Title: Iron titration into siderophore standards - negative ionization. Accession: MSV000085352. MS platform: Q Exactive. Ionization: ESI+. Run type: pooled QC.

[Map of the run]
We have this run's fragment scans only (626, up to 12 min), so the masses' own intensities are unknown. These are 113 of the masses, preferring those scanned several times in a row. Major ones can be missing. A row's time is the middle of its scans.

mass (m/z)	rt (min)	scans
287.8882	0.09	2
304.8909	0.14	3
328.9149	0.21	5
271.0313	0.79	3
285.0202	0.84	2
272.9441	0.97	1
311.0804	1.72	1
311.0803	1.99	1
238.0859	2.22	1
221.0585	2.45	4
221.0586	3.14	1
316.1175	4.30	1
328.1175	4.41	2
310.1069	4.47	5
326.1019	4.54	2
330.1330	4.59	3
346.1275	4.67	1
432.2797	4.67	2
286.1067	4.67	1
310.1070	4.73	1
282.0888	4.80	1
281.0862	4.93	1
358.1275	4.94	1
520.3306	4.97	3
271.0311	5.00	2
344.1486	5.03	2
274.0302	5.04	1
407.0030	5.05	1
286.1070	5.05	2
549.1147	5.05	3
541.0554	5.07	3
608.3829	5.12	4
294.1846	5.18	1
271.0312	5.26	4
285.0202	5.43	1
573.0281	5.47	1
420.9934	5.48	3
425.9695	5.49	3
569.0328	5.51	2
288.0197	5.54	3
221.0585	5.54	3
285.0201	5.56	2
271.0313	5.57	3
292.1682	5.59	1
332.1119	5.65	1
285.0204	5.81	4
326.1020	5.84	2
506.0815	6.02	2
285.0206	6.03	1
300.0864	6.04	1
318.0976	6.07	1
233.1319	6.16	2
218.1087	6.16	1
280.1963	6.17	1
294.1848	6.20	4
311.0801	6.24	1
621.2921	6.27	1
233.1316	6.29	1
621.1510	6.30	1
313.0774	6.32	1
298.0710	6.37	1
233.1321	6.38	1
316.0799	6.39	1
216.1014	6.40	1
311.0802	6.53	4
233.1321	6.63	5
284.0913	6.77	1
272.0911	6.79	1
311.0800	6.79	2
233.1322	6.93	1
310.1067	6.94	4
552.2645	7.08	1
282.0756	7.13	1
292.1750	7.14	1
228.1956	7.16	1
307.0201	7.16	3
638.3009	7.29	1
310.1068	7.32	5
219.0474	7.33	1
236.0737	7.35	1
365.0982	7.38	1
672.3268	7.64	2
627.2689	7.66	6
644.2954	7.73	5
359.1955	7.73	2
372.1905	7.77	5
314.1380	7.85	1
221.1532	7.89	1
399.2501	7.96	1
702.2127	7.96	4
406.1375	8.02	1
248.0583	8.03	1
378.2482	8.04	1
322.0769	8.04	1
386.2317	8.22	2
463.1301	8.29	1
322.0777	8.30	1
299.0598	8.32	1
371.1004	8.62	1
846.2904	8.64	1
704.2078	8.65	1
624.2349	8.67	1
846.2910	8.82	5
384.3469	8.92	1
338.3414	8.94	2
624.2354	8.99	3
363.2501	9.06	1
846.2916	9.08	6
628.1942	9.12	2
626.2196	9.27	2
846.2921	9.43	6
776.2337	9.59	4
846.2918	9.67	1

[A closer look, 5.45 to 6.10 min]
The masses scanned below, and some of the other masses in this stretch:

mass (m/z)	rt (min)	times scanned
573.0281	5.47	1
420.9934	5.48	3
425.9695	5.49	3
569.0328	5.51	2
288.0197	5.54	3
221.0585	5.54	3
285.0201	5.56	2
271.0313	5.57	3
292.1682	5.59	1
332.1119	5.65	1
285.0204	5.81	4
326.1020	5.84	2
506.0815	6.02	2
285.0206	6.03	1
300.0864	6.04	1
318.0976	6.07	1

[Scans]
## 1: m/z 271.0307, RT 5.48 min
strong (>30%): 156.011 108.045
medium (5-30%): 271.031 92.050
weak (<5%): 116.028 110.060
[M+H]+, C9H10N4O2S2, c1cc(S(=O)(=O)Nc2nnc(C)s2)ccc1N, sulfamethizole [level 2].
Annotated peaks:
- 271.031 precursor
- 156.011 C6H6NO2S+ (*S(=O)(=O)c1ccc(N)cc1)
- 116.028 C3H6N3S+ (C6H5NO2S lost)
- 110.060 C6H8NO+ (C3H3N3OS2 lost)
- 108.045 C6H6NO+ (C3H5N3OS2 lost)
- 92.050 C6H6N+ (*c1ccc(N)cc1)

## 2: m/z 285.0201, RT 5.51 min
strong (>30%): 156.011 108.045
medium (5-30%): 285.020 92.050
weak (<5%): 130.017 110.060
C10H9ClN4O2S, seen as [M+H]+. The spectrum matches Sulfachloropyridazine, Nc1ccc(S(=O)(=O)Nc2ccc(Cl)nn2)cc1 (MSI level 2).
Annotated peaks:
- 285.020 precursor
- 156.011 C6H6NO2S+ (*S(=O)(=O)c1ccc(N)cc1)
- 130.017 C4H5ClN3+ (*Nc1ccc(Cl)nn1)
- 110.060 C6H8NO+ (C4H2ClN3OS lost)
- 108.045 C6H6NO+ (C4H4ClN3OS lost)
- 92.050 C6H6N+ (*c1ccc(N)cc1)

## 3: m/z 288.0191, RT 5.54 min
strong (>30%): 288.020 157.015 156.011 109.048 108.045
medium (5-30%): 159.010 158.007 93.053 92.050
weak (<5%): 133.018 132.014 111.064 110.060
The ion is C10H11ClN3O3S+. Estimated probability 0.94.
Annotated peaks:
- 288.020 precursor
- 159.010 C4H5N3O2S+•
- 156.011 C6H6NO2S+ (C4H5ClN2O lost)
- 108.045 C6H6NO+ (C4H5ClN2O2S lost)
- 92.050 C6H6N+ (C4H5ClN2O3S lost)

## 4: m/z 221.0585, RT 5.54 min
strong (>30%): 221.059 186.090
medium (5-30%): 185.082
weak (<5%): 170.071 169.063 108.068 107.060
Likely formula C10H9ClN4 ([M+H]+, ion C10H10ClN4+). Estimated probability 0.98.
Candidates for C10H9ClN4 [M+H]+, with the chance of each:
- 4-N-(6-chloropyridazin-3-yl)benzene-1,4-diamine, Nc1ccc(Nc2ccc(Cl)nn2)cc1: 16%
- 4-N-(5-chloropyrimidin-2-yl)benzene-1,4-diamine, Nc1ccc(Nc2ncc(Cl)cn2)cc1: 4%
- Nc1ccc(Nc2nccc(Cl)n2)cc1 (in silico): 3%
- not listed: 77%
Annotated peaks:
- 221.059 precursor
- 186.090 C10H10N4+•
- 185.082 C10H9N4+ (HCl lost)

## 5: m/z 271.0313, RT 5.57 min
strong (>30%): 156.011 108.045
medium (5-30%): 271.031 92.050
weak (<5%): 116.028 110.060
Level 2: sulfamethizole | C9H10N4O2S2 | [M+H]+ | Cc1nnc(NS(=O)(=O)c2ccc(N)cc2)s1.
Annotated peaks:
- 271.031 precursor
- 156.011 C6H6NO2S+ (*S(=O)(=O)c1ccc(N)cc1)
- 116.028 C3H6N3S+ (C6H5NO2S lost)
- 110.060 C6H8NO+ (C3H3N3OS2 lost)
- 108.045 C6H6NO+ (C3H5N3OS2 lost)
- 92.050 C6H6N+ (*c1ccc(N)cc1)

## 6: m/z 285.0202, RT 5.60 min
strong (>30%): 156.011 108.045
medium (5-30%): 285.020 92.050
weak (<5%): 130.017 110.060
Sulfachloropyridazine, C10H9ClN4O2S, [M+H]+, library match (level 2). SMILES Nc1ccc(S(=O)(=O)Nc2ccc(Cl)nn2)cc1.
Annotated peaks:
- 285.020 precursor
- 156.011 C6H6NO2S+ (*S(=O)(=O)c1ccc(N)cc1)
- 130.017 C4H5ClN3+ (*Nc1ccc(Cl)nn1)
- 110.060 C6H8NO+ (C4H2ClN3OS lost)
- 108.045 C6H6NO+ (C4H4ClN3OS lost)
- 92.050 C6H6N+ (*c1ccc(N)cc1)

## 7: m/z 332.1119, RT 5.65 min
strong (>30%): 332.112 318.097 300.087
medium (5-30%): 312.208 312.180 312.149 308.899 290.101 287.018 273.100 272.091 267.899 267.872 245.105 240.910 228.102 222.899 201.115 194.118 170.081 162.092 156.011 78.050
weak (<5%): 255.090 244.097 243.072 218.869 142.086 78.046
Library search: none. No confident formula. Mass differences fit CH4O to 300.087, C2H4O2 to 272.091.

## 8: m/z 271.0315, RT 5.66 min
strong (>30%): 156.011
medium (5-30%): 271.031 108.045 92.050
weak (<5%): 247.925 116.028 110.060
Putatively sulfamethizole (C9H10N4O2S2, [M+H]+): c1cc(N)ccc1S(=O)(=O)Nc1nnc(C)s1.
Annotated peaks:
- 271.031 precursor
- 156.011 C6H6NO2S+ (*S(=O)(=O)c1ccc(N)cc1)
- 116.028 C3H6N3S+ (C6H5NO2S lost)
- 110.060 C6H8NO+ (C3H3N3OS2 lost)
- 108.045 C6H6NO+ (C3H5N3OS2 lost)
- 92.050 C6H6N+ (*c1ccc(N)cc1)

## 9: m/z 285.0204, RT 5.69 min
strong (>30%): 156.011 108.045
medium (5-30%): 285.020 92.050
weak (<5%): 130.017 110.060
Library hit: Sulfachloropyridazine; C10H9ClN4O2S; [M+H]+; Nc1ccc(S(=O)(=O)Nc2ccc(Cl)nn2)cc1.
Annotated peaks:
- 285.020 precursor
- 156.011 C6H6NO2S+ (*S(=O)(=O)c1ccc(N)cc1)
- 130.017 C4H5ClN3+ (*Nc1ccc(Cl)nn1)
- 110.060 C6H8NO+ (C4H2ClN3OS lost)
- 108.045 C6H6NO+ (C4H4ClN3OS lost)
- 92.050 C6H6N+ (*c1ccc(N)cc1)

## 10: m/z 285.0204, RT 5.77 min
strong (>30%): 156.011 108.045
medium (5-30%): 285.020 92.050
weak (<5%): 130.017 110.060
Putatively Sulfachloropyridazine (C10H9ClN4O2S, [M+H]+): Nc1ccc(S(=O)(=O)Nc2ccc(Cl)nn2)cc1.
Annotated peaks:
- 285.020 precursor
- 156.011 C6H6NO2S+ (*S(=O)(=O)c1ccc(N)cc1)
- 130.017 C4H5ClN3+ (*Nc1ccc(Cl)nn1)
- 110.060 C6H8NO+ (C4H2ClN3OS lost)
- 108.045 C6H6NO+ (C4H4ClN3OS lost)
- 92.050 C6H6N+ (*c1ccc(N)cc1)

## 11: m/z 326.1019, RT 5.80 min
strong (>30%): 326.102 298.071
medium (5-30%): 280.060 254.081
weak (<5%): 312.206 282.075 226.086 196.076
Likely formula C18H15NO5 ([M+H]+, ion C18H16NO5+). Estimated probability 0.97.
Annotated peaks:
- 326.102 precursor
- 298.071 C16H12NO5+ (C2H4 lost)
- 280.060 C16H10NO4+ (C2H6O lost)
- 254.081 C15H12NO3+ (C3H4O2 lost)

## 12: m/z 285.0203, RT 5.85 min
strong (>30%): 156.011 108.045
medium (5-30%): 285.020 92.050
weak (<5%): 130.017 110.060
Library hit: Sulfachloropyridazine; C10H9ClN4O2S; [M+H]+; Nc1ccc(S(=O)(=O)Nc2ccc(Cl)nn2)cc1.
Annotated peaks:
- 285.020 precursor
- 156.011 C6H6NO2S+ (*S(=O)(=O)c1ccc(N)cc1)
- 130.017 C4H5ClN3+ (*Nc1ccc(Cl)nn1)
- 110.060 C6H8NO+ (C4H2ClN3OS lost)
- 108.045 C6H6NO+ (C4H4ClN3OS lost)
- 92.050 C6H6N+ (*c1ccc(N)cc1)

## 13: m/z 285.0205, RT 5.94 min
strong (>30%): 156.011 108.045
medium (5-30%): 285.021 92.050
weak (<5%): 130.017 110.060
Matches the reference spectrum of Sulfachloropyridazine. Formula C10H9ClN4O2S, ion [M+H]+, structure Nc1ccc(S(=O)(=O)Nc2ccc(Cl)nn2)cc1.
Annotated peaks:
- 285.021 precursor
- 156.011 C6H6NO2S+ (*S(=O)(=O)c1ccc(N)cc1)
- 130.017 C4H5ClN3+ (*Nc1ccc(Cl)nn1)
- 110.060 C6H8NO+ (C4H2ClN3OS lost)
- 108.045 C6H6NO+ (C4H4ClN3OS lost)
- 92.050 C6H6N+ (*c1ccc(N)cc1)

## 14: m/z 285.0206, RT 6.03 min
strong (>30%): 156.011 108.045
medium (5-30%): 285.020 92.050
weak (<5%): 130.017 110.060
C10H9ClN4O2S, seen as [M+H]+. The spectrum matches Sulfachloropyridazine, c1cc(NS(=O)(=O)c2ccc(N)cc2)nnc1Cl (MSI level 2).
Annotated peaks:
- 285.020 precursor
- 156.011 C6H6NO2S+ (*S(=O)(=O)c1ccc(N)cc1)
- 130.017 C4H5ClN3+ (*Nc1ccc(Cl)nn1)
- 110.060 C6H8NO+ (C4H2ClN3OS lost)
- 108.045 C6H6NO+ (C4H4ClN3OS lost)
- 92.050 C6H6N+ (*c1ccc(N)cc1)

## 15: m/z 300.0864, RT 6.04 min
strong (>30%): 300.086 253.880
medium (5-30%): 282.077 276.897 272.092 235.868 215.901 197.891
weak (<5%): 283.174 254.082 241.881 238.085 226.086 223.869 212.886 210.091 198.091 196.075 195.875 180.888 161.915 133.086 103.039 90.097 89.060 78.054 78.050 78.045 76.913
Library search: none. No confident formula. Mass differences fit H2O to 282.077, CO to 272.092.

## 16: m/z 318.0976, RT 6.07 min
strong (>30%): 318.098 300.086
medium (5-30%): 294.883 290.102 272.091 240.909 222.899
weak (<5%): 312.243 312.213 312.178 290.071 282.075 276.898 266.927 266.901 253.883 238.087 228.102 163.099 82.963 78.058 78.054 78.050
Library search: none. Formula candidates: C16H16NO6+, score 0.85. The first would be C16H15NO6 as [M+H]+. Under C16H16NO6+: assigned ions: 300.086 C16H14NO5+, 290.102 C15H16NO5+, 282.075 C16H12NO4+, 272.091 C15H14NO4+.

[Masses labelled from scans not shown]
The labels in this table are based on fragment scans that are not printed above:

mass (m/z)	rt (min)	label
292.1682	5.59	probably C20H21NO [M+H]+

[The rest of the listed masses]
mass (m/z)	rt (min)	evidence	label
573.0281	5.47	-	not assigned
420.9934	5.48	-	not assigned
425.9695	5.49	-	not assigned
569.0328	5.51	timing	probably [2M+H]+ of the molecule that gives 285.0201 (putatively Sulfachloropyridazine), often an added standard
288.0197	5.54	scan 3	C10H11ClN3O3S+
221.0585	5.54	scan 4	probably C10H9ClN4 [M+H]+
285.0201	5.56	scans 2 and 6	putatively Sulfachloropyridazine, C10H9ClN4O2S [M+H]+, often an added standard
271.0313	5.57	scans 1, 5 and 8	putatively sulfamethizole, C9H10N4O2S2 [M+H]+, often an added standard
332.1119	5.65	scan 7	not assigned
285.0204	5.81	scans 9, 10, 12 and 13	putatively Sulfachloropyridazine, C10H9ClN4O2S [M+H]+, often an added standard
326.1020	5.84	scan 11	probably C18H15NO5 [M+H]+
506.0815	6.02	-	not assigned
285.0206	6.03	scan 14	putatively Sulfachloropyridazine, C10H9ClN4O2S [M+H]+, often an added standard
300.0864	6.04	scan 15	not assigned
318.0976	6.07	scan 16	not assigned

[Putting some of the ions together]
- At 5.56 min, 2 masses probably come from one molecule, putatively Sulfachloropyridazine (C10H9ClN4O2S), often an added standard: 285.0201 [M+H]+ and 569.0328 [2M+H]+.